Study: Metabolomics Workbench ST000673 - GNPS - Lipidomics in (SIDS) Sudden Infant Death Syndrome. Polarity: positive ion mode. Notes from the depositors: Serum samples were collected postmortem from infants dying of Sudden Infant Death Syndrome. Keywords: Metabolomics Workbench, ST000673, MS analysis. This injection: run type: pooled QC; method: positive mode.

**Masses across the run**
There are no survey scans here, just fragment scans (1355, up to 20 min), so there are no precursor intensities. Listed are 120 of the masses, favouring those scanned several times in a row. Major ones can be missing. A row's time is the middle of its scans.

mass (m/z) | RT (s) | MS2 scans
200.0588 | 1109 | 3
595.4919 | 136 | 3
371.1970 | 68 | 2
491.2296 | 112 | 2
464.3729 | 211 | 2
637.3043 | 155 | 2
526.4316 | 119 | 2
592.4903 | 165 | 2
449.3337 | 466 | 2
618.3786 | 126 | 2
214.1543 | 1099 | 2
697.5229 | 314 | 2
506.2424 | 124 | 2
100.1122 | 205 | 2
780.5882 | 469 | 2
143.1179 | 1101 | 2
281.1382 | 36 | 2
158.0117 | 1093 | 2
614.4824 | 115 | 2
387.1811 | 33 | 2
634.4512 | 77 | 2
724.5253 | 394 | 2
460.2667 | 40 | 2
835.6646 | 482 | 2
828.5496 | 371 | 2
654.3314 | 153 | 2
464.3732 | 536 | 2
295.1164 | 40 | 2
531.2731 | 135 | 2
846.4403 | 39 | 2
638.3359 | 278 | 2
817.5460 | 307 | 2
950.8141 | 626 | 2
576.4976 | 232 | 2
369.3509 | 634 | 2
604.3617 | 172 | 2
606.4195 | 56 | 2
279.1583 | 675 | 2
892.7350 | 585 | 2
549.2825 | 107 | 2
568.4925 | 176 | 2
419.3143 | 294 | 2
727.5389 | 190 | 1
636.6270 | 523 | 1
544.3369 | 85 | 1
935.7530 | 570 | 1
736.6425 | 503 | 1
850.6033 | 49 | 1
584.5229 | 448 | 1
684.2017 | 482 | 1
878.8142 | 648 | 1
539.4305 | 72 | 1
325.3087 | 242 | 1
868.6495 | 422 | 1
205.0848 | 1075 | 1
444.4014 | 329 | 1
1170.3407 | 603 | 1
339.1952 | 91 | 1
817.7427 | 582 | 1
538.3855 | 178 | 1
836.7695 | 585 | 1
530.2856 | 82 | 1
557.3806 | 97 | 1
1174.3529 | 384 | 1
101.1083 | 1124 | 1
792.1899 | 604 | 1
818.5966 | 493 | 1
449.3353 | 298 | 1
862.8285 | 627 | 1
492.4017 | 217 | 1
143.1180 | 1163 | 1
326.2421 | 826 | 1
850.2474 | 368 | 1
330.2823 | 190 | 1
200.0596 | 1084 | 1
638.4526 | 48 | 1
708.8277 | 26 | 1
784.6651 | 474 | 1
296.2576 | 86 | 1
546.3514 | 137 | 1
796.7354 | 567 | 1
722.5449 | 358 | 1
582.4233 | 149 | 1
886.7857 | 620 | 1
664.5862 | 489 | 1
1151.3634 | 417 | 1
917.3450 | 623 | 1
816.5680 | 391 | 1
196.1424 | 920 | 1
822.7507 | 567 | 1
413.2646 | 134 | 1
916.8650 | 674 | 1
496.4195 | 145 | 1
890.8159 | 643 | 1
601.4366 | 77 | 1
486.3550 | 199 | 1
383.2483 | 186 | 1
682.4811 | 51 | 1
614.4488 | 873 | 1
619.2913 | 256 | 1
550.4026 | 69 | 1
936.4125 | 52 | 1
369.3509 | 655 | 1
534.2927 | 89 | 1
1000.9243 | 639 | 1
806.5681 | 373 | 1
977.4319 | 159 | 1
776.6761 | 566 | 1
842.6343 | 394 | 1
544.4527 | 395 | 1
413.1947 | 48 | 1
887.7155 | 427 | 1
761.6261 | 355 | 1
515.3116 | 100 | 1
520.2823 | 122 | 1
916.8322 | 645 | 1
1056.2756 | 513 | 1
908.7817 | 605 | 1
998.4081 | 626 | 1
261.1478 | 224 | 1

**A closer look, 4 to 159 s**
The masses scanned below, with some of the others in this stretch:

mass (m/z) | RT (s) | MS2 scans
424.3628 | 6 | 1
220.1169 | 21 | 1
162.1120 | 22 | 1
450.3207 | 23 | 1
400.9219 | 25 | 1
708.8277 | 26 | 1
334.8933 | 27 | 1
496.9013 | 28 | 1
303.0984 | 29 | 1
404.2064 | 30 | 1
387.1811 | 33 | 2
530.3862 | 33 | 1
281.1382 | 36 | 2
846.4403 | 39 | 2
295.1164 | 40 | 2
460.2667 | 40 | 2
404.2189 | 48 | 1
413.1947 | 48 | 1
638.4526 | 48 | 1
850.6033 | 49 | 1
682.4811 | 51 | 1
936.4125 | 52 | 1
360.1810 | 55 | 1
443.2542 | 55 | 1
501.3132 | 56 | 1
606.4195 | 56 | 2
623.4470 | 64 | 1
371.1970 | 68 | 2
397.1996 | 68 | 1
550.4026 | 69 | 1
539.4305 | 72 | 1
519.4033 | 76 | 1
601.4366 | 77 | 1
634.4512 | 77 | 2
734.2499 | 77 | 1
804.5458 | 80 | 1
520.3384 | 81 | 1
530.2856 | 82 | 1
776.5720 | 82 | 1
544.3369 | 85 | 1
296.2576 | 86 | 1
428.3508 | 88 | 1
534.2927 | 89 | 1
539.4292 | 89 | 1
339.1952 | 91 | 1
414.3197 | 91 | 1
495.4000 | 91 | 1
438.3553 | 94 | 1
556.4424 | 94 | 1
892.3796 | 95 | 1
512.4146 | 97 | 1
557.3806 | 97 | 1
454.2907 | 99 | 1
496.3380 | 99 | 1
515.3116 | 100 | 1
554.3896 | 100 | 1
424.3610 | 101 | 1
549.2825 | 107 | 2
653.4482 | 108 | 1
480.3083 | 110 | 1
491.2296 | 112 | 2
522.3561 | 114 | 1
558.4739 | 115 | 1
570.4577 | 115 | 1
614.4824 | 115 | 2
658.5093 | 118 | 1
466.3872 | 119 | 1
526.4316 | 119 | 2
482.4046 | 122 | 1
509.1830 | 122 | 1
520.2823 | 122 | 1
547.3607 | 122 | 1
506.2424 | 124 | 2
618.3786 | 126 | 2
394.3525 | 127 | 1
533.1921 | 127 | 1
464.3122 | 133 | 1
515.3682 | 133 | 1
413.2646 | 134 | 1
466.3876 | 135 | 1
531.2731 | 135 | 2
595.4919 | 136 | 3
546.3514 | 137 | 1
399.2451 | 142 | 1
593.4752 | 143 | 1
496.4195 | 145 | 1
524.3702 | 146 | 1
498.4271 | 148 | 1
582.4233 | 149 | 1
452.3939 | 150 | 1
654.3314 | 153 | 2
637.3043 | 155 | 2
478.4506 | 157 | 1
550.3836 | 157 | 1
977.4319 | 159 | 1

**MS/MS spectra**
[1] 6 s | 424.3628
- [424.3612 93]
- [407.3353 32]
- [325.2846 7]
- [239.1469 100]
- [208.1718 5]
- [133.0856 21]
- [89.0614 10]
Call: Tentative composition C22H50NO6+. The call may need more than this one scan.

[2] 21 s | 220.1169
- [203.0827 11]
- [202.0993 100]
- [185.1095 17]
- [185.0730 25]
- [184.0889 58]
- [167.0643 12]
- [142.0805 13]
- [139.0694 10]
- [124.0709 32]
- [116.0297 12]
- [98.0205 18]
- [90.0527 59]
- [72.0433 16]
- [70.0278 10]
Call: By mass alone: 70.0278 C3H4NO+.

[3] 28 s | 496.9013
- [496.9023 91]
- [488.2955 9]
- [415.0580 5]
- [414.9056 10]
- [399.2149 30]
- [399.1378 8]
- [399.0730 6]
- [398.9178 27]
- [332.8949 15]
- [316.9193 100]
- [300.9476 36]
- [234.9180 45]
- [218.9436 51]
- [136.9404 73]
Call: Reads as inorganic or metal-containing ion. Confidence 0.80.

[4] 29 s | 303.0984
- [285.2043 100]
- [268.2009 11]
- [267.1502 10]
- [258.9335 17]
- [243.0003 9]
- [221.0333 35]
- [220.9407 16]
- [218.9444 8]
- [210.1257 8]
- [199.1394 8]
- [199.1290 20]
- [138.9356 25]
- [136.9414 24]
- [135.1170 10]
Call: By mass alone: 135.1170 C10H15+.

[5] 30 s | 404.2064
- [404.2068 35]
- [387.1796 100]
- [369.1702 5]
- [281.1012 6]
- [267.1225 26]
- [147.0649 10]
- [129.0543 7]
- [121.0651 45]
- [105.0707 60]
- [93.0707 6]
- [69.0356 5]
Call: Likely formula C22H26O6 ([M+NH4]+, ion C22H30NO6+). Confidence 0.99.
Assigned peaks: 93.0707: C7H9+; 105.0707: C8H9+; 121.0651: C8H9O+; 129.0543: C6H9O3+; 147.0649: C6H11O4+; 267.1225: C14H19O5+; 281.1012: C14H17O6+; 369.1702: C22H25O5+ (loss of H2O + NH3); 387.1796: C22H27O6+ (loss of NH3); 404.2068: C22H30NO6+ (precursor)
Structure candidates for C22H26O6 [M+NH4]+, most likely first: Cc1ccc(C2OC3COC(c4ccc(C)cc4)OC3C(C(O)CO)O2)cc1 0.47; Cc1cccc(C2OC3COC(c4cccc(C)c4)OC3C(C(O)CO)O2)c1 0.06; Cc1ccccc1C1OC2COC(c3ccccc3C)OC2C(C(O)CO)O1 0.05; Cc1ccc(C2OCC(C3OC(c4ccc(C)cc4)OC3C(O)CO)O2)cc1 0.04; other 0.38

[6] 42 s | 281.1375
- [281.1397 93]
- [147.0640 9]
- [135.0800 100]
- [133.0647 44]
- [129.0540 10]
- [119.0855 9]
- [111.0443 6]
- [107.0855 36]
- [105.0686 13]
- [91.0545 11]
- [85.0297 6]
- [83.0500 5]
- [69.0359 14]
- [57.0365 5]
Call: The ion is C15H21O5+. Confidence 0.99.
Assigned peaks: 83.0500: C5H7O+; 91.0545: C7H7+; 107.0855: C8H11+; 111.0443: C6H7O2+; 119.0855: C9H11+; 129.0540: C6H9O3+; 133.0647: C9H9O+; 135.0800: C9H11O+; 281.1397: C15H21O5+ (precursor)

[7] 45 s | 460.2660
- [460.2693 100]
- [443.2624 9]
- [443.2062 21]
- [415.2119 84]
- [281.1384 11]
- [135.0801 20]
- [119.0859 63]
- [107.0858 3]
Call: Tentative composition C26H38NO6+. Confidence 0.59.
Assigned peaks: 107.0858: C8H11+; 119.0859: C9H11+; 135.0801: C9H11O+; 281.1384: C15H21O5+; 415.2119: C24H31O6+ (loss of C2H7N); 460.2693: C26H38NO6+ (precursor)

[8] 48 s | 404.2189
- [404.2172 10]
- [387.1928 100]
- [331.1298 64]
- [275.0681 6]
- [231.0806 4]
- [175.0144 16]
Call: Reads as metal adduct ion. Confidence 0.57.

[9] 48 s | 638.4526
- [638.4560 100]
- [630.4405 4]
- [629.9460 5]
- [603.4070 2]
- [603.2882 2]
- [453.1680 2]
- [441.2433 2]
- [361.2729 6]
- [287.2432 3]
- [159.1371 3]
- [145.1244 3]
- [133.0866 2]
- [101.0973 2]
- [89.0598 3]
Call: By mass alone: 133.0866 C6H13O3+, 89.0598 C4H9O2+. Commonly read as 133.0866 (polyethylene glycol unit), 89.0598 (polyethylene glycol unit), though other structures fit.

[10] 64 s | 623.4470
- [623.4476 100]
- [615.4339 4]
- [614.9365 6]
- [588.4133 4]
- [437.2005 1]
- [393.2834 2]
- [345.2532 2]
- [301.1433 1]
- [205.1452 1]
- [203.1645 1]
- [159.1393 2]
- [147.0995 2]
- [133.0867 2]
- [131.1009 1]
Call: Tentative composition C31H63N2O10+. Another ion of the same compound would help confirm this.

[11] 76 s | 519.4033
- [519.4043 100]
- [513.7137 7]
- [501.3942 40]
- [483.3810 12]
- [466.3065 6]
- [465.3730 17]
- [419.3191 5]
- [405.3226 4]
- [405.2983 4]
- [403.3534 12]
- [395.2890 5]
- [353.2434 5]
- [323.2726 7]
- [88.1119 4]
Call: Tentative composition C32H55O5+. Confidence 0.54.
Assigned peaks: 405.2983: C25H41O4+; 465.3730: C32H49O2+ (loss of 3 H2O); 483.3810: C32H51O3+ (loss of 2 H2O); 501.3942: C32H53O4+ (loss of H2O); 519.4043: C32H55O5+ (precursor)

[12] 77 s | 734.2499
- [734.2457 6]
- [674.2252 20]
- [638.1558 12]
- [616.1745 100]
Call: Tentative formulas, best first: C31H44NO19+ 0.10.

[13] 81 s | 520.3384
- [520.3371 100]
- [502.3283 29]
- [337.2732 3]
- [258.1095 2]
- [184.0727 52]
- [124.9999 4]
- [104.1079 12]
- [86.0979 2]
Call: lysophosphatidylcholine; LPC 18:2; C26H50NO7P; [M+H]+.
Assigned peaks: 104.1079: C5H14NO+; 124.9999: C2H6O4P+; 184.0727: C5H15NO4P+; 337.2732: C21H37O3+; 502.3283: C26H49NO6P+ (loss of H2O); 520.3371: C26H51NO7P+ (precursor)

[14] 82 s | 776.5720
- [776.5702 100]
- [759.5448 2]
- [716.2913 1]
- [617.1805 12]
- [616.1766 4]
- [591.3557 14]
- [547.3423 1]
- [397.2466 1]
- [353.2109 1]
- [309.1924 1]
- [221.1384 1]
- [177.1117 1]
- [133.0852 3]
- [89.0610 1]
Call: Tentative composition C38H82NO14+. The call may need more than this one scan. Confidence 0.67.
Assigned peaks: 133.0852: C6H13O3+; 177.1117: C8H17O4+; 309.1924: C14H29O7+; 353.2109: C23H29O3+; 591.3557: C26H55O14+; 759.5448: C38H79O14+ (loss of NH3); 776.5702: C38H82NO14+ (precursor)
Structure candidates for C38H78O14 [M+NH4]+, most likely first: CCCCCCCCCCCCOCCOCCOCCOCCOCCOCCOCCOCCOCCOCCOCCOCCOCCO 0.23; other 0.77

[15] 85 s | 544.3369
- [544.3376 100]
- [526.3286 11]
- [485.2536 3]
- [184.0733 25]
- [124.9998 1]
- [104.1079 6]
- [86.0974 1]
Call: Fragments are those of a lysophosphatidylcholine. Mass fits LPC 20:4, C28H50NO7P, as [M+H]+.
Assigned peaks: 86.0974: C5H12N+; 104.1079: C5H14NO+; 124.9998: C2H6O4P+; 184.0733: C5H15NO4P+; 526.3286: C28H49NO6P+ (loss of H2O); 544.3376: C28H51NO7P+ (precursor)

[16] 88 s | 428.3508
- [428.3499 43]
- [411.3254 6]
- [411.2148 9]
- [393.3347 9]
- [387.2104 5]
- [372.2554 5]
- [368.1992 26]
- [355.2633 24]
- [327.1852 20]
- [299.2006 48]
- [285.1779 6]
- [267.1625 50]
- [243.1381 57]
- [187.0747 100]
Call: Tentative formulas, best first: C28H46NO2+ 0.61. The first would be C28H45NO2 as [M+H]+. Assuming C28H46NO2+: assigned ions: 411.3254 C28H43O2+, 355.2633 C24H35O2+, 299.2006 C20H27O2+, 243.1381 C16H19O2+, 187.0747 C12H11O2+.

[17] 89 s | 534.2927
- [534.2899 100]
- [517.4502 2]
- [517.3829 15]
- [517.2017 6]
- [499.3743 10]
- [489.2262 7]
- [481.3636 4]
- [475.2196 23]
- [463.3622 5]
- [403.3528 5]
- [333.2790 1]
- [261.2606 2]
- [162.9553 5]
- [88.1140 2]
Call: Mass differences fit C3H9N to 475.2196.

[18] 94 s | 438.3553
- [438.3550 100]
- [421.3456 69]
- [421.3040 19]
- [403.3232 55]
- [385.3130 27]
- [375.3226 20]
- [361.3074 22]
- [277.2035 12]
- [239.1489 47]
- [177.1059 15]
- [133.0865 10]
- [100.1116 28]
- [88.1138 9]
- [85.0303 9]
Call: By mass alone: 133.0865 C6H13O3+, 100.1116 C6H14N+.

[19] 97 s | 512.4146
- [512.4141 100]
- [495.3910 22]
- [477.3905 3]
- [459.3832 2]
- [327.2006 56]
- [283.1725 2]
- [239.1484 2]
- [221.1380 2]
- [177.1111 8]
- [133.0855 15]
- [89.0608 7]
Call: Likely formula C26H54O8 ([M+NH4]+, ion C26H58NO8+). Confidence 0.97.
Assigned peaks: 133.0855: C6H13O3+; 177.1111: C8H17O4+; 221.1380: C10H21O5+; 327.2006: C14H31O8+; 495.3910: C26H55O8+ (loss of NH3); 512.4141: C26H58NO8+ (precursor)
Structure candidates for C26H54O8 [M+NH4]+, most likely first: Dodecylheptaglycol, CCCCCCCCCCCCOCCOCCOCCOCCOCCOCCOCCO 0.14; CCCCCCCCCCC(C)OCCOCCOCCOCCOCCOCCOCCO (in silico) 0.07; CCCCCCCC(CCCC)OCCOCCOCCOCCOCCOCCOCCO 0.06; other 0.73

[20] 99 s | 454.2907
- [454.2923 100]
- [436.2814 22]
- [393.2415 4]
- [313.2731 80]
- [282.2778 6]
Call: Fragments are those of a lysophosphatidylethanolamine. Mass fits LPE 16:0, C21H44NO7P, as [M+H]+.
Assigned peaks: 282.2778: C18H36NO+; 313.2731: C19H37O3+; 393.2415: C19H38O6P+ (loss of C2H7NO); 436.2814: C21H43NO6P+ (loss of H2O); 454.2923: C21H45NO7P+ (precursor)

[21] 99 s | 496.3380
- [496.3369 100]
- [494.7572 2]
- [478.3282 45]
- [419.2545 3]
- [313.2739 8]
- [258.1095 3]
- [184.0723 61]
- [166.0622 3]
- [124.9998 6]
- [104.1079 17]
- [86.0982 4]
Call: [M+H]+ of LPC 16:0, C24H50NO7P (rule-based lipid annotation).
Assigned peaks: 104.1079: C5H14NO+; 124.9998: C2H6O4P+; 166.0622: C5H13NO3P+; 184.0723: C5H15NO4P+; 258.1095: C8H21NO6P+; 313.2739: C19H37O3+; 419.2545: C21H40O6P+; 478.3282: C24H49NO6P+ (loss of H2O); 496.3369: C24H51NO7P+ (precursor)

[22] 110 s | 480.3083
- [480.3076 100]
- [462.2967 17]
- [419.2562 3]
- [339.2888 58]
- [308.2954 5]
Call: [M+H]+ of LPE 18:1, C23H46NO7P (rule-based lipid annotation).
Assigned peaks: 308.2954: C20H38NO+; 339.2888: C21H39O3+; 419.2562: C21H40O6P+ (loss of C2H7NO); 462.2967: C23H45NO6P+ (loss of H2O); 480.3076: C23H47NO7P+ (precursor)

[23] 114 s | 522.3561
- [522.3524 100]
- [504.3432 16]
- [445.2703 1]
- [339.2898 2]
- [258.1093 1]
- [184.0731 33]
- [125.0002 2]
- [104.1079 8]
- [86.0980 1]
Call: Fragments are those of a lysophosphatidylcholine. Mass fits LPC 18:1, C26H52NO7P, as [M+H]+. Double-bond position and branching are not determined.
Assigned peaks: 104.1079: C5H14NO+; 125.0002: C2H6O4P+; 184.0731: C5H15NO4P+; 339.2898: C21H39O3+; 504.3432: C26H51NO6P+ (loss of H2O); 522.3524: C26H53NO7P+ (precursor)

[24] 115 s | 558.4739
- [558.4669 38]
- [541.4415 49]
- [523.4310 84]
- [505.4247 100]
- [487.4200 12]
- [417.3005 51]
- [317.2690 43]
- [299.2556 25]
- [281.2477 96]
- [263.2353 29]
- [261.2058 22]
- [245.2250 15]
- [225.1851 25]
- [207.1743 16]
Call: Tentative composition C32H64NO6+. Confidence 0.89.
Assigned peaks: 207.1743: C14H23O+; 225.1851: C14H25O2+; 245.2250: C18H29+; 261.2058: C14H29O4+; 263.2353: C18H31O+; 281.2477: C18H33O2+; 317.2690: C18H37O4+; 505.4247: C32H57O4+ (loss of 2 H2O + NH3); 558.4669: C32H64NO6+ (precursor)

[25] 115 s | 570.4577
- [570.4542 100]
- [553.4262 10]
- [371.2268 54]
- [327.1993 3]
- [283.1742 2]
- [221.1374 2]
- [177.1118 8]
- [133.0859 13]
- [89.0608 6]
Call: Likely formula C29H60O9 ([M+NH4]+, ion C29H64NO9+). Confidence 0.96.
Assigned peaks: 133.0859: C6H13O3+; 177.1118: C8H17O4+; 221.1374: C10H21O5+; 327.1993: C14H31O8+; 371.2268: C16H35O9+; 570.4542: C29H64NO9+ (precursor)
Structure candidates for C29H60O9 [M+NH4]+, most likely first: CCCCCCCCCCCC(C)OCCOCCOCCOCCOCCOCCOCCOCCO 0.23; CCCCCCCCCCCCCOCCOCCOCCOCCOCCOCCOCCOCCO 0.06; CCCCCCC(CCCCCC)OCCOCCOCCOCCOCCOCCOCCOCCO (in silico) 0.03; other 0.68

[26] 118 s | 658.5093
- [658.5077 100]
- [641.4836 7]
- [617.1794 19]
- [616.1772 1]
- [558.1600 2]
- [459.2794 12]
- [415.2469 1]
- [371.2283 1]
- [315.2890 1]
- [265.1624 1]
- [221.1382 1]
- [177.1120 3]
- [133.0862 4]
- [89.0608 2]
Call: Tentative composition C33H72NO11+. Confidence 0.71.
Assigned peaks: 133.0862: C6H13O3+; 177.1120: C8H17O4+; 221.1382: C10H21O5+; 315.2890: C19H39O3+; 459.2794: C20H43O11+; 641.4836: C33H69O11+ (loss of NH3); 658.5077: C33H72NO11+ (precursor)
Structure candidates for C33H68O11 [M+NH4]+, most likely first: CCCCCCCCCCCC(C)OCCOCCOCCOCCOCCOCCOCCOCCOCCOCCO 0.27; C13-Alcohol-10-ethoxylate, CCCCCCCCCCCCCOCCOCCOCCOCCOCCOCCOCCOCCOCCOCCO 0.10; other 0.63

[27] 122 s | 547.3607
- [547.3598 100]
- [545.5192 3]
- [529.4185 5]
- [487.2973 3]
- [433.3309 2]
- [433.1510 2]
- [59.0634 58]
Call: Tentative composition C27H56KO8+. Another ion of the same compound would help confirm this.

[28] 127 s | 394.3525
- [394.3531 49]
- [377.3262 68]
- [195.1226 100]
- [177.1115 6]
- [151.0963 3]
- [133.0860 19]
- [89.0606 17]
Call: Likely formula C21H44O5 ([M+NH4]+, ion C21H48NO5+). Confidence 0.95. Likely class: Organooxygen compounds.
Assigned peaks: 195.1226: C8H19O5+; 377.3262: C21H45O5+ (loss of NH3); 394.3531: C21H48NO5+ (precursor)
Structure candidates for C21H44O5 [M+NH4]+, most likely first: 2-[2-[2-(2-tridecoxyethoxy)ethoxy]ethoxy]ethanol, CCCCCCCCCCCCCOCCOCCOCCOCCO 0.26; 2-[2-[2-[2-(11-methyldodecoxy)ethoxy]ethoxy]ethoxy]ethanol, CC(C)CCCCCCCCCCOCCOCCOCCOCCO 0.03; other 0.71

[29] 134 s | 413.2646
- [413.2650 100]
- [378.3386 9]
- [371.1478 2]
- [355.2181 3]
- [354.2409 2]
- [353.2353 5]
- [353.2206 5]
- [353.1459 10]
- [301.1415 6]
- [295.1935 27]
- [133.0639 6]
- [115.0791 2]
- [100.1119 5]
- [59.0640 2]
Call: Tentative composition C24H38NaO4+.

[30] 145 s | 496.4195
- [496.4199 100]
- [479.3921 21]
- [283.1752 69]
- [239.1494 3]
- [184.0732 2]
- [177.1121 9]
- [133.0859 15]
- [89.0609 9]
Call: Likely formula C26H54O7 ([M+NH4]+, ion C26H58NO7+). Confidence 0.99. Likely class: Organooxygen compounds.
Assigned peaks: 283.1752: C12H27O7+; 479.3921: C26H55O7+ (loss of NH3); 496.4199: C26H58NO7+ (precursor)

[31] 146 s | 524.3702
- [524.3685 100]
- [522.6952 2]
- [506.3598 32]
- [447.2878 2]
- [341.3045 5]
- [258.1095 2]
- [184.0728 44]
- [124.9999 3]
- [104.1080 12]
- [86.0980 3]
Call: Level 3: LPC 18:0 | C26H54NO7P | [M+H]+.
Assigned peaks: 124.9999: C2H6O4P+; 184.0728: C5H15NO4P+; 258.1095: C8H21NO6P+; 341.3045: C21H41O3+; 447.2878: C23H44O6P+; 506.3598: C26H53NO6P+ (loss of H2O); 524.3685: C26H55NO7P+ (precursor)

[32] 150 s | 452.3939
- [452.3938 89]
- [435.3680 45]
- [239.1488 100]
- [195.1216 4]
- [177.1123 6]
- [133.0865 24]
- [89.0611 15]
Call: Likely formula C24H50O6 ([M+NH4]+, ion C24H54NO6+). Confidence 0.98.
Assigned peaks: 239.1488: C10H23O6+; 435.3680: C24H51O6+ (loss of NH3); 452.3938: C24H54NO6+ (precursor)
Structure candidates for C24H50O6 [M+NH4]+, most likely first: CCCCCCCCCCCCCCOCCOCCOCCOCCOCCO 0.43; CCCCCCCCCCCCC(C)OCCOCCOCCOCCOCCO (in silico) 0.05; other 0.52

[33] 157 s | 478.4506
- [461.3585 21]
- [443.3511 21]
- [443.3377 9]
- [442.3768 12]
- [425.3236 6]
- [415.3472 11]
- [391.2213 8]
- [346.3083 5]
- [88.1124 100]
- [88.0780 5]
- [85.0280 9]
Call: By mass alone: 88.1124 C5H14N+, 85.0280 C4H5O2+.

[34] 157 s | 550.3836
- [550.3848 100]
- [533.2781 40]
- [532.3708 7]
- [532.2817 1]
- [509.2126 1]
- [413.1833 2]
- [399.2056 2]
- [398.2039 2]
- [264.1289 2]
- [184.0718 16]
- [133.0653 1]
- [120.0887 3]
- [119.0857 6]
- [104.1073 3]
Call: Fragments are those of a lysophosphatidylcholine. Mass fits LPC 20:1, C28H56NO7P, as [M+H]+.
Assigned peaks: 104.1073: C5H14NO+; 119.0857: C9H11+; 550.3848: C28H57NO7P+ (precursor)

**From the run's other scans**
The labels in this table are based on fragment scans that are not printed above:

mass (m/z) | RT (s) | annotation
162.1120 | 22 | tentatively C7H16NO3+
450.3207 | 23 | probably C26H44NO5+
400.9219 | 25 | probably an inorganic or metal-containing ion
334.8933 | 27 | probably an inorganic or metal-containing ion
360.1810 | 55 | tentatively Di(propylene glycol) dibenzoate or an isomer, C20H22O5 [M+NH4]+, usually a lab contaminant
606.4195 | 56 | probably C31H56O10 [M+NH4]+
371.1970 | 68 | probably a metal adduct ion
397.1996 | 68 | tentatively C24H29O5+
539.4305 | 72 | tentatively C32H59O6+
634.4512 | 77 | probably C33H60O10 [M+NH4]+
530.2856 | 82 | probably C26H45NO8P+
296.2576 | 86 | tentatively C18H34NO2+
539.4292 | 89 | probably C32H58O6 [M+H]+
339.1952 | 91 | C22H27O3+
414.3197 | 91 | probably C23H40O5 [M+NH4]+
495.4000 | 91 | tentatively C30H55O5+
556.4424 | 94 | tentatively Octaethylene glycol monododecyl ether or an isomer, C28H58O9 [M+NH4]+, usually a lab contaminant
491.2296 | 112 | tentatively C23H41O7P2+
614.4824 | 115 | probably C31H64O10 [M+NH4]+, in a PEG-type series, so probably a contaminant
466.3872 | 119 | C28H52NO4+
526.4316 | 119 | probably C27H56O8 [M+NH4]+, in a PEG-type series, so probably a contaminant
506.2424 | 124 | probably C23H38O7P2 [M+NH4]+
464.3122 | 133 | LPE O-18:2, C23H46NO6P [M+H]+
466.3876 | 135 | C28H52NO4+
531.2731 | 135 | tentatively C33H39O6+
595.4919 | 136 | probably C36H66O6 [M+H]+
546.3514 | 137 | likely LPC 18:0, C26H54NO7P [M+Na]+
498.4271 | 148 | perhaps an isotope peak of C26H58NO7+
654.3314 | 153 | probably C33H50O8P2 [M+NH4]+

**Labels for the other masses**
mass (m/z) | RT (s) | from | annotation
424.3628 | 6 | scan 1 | tentatively C22H50NO6+
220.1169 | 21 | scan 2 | unknown
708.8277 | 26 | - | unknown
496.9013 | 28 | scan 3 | probably an inorganic or metal-containing ion
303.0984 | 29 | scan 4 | unknown
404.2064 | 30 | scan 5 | probably C22H26O6 [M+NH4]+
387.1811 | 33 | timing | probably [M+H]+ of the molecule that gives 404.2064 (C22H26O6)
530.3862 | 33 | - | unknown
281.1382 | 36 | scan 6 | C15H21O5+
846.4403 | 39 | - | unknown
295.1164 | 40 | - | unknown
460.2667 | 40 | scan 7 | tentatively C26H38NO6+
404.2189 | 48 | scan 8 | probably a metal adduct ion
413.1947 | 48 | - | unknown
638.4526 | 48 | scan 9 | unknown
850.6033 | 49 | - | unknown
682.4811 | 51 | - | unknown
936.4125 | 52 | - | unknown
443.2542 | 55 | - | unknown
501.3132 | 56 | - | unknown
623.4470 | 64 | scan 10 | tentatively C31H63N2O10+
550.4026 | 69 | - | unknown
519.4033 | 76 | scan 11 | tentatively C32H55O5+
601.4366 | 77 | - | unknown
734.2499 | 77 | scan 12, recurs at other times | unknown (perhaps background, or a peak's tail)
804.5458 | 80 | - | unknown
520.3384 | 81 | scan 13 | LPC 18:2, C26H50NO7P [M+H]+
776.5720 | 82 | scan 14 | tentatively C38H82NO14+
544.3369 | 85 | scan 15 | LPC 20:4, C28H50NO7P [M+H]+
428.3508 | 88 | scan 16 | unknown
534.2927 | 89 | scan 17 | unknown
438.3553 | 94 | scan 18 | unknown
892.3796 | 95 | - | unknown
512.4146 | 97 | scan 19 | probably C26H54O8 [M+NH4]+
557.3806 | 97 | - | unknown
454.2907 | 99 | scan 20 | LPE 16:0, C21H44NO7P [M+H]+
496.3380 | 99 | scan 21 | LPC 16:0, C24H50NO7P [M+H]+
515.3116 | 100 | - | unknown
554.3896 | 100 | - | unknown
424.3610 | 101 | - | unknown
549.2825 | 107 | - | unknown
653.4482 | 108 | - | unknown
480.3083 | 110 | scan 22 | LPE 18:1, C23H46NO7P [M+H]+
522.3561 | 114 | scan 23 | LPC 18:1, C26H52NO7P [M+H]+
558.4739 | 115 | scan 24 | tentatively C32H64NO6+
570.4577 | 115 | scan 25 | probably C29H60O9 [M+NH4]+, in a PEG-type series, so probably a contaminant
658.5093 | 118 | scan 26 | tentatively C33H72NO11+, in a PEG-type series, so probably a contaminant
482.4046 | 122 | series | likely an ethoxylated polymer, in a series 44.026 Da apart in neutral mass
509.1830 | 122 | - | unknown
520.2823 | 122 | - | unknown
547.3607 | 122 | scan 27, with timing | probably [M+K]+ of the molecule that gives 526.4316 (C27H56O8), in a PEG-type series, so probably a contaminant
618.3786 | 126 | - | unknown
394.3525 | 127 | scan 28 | probably C21H44O5 [M+NH4]+
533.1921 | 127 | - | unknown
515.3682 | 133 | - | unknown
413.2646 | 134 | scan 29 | tentatively C24H38NaO4+
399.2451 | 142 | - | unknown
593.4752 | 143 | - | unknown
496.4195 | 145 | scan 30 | probably C26H54O7 [M+NH4]+, in a PEG-type series, so probably a contaminant
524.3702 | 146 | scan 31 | LPC 18:0, C26H54NO7P [M+H]+
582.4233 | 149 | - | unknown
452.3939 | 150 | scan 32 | probably C24H50O6 [M+NH4]+, in a PEG-type series, so probably a contaminant
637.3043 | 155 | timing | probably [M+H]+ of the molecule that gives 654.3314 (C33H50O8P2)
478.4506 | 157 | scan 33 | unknown
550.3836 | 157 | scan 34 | LPC 20:1, C28H56NO7P [M+H]+
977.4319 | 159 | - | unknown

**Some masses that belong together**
- At 30 s, 2 masses probably come from one molecule, C22H26O6: 404.2064 [M+NH4]+ and 387.1811 [M+H]+.
- At 119 s, 2 masses probably come from one molecule, C27H56O8, in a PEG-type series, so probably a contaminant: 526.4316 [M+NH4]+ and 547.3607 [M+K]+.
- At 153 s, 2 masses probably come from one molecule, C33H50O8P2: 654.3314 [M+NH4]+ and 637.3043 [M+H]+.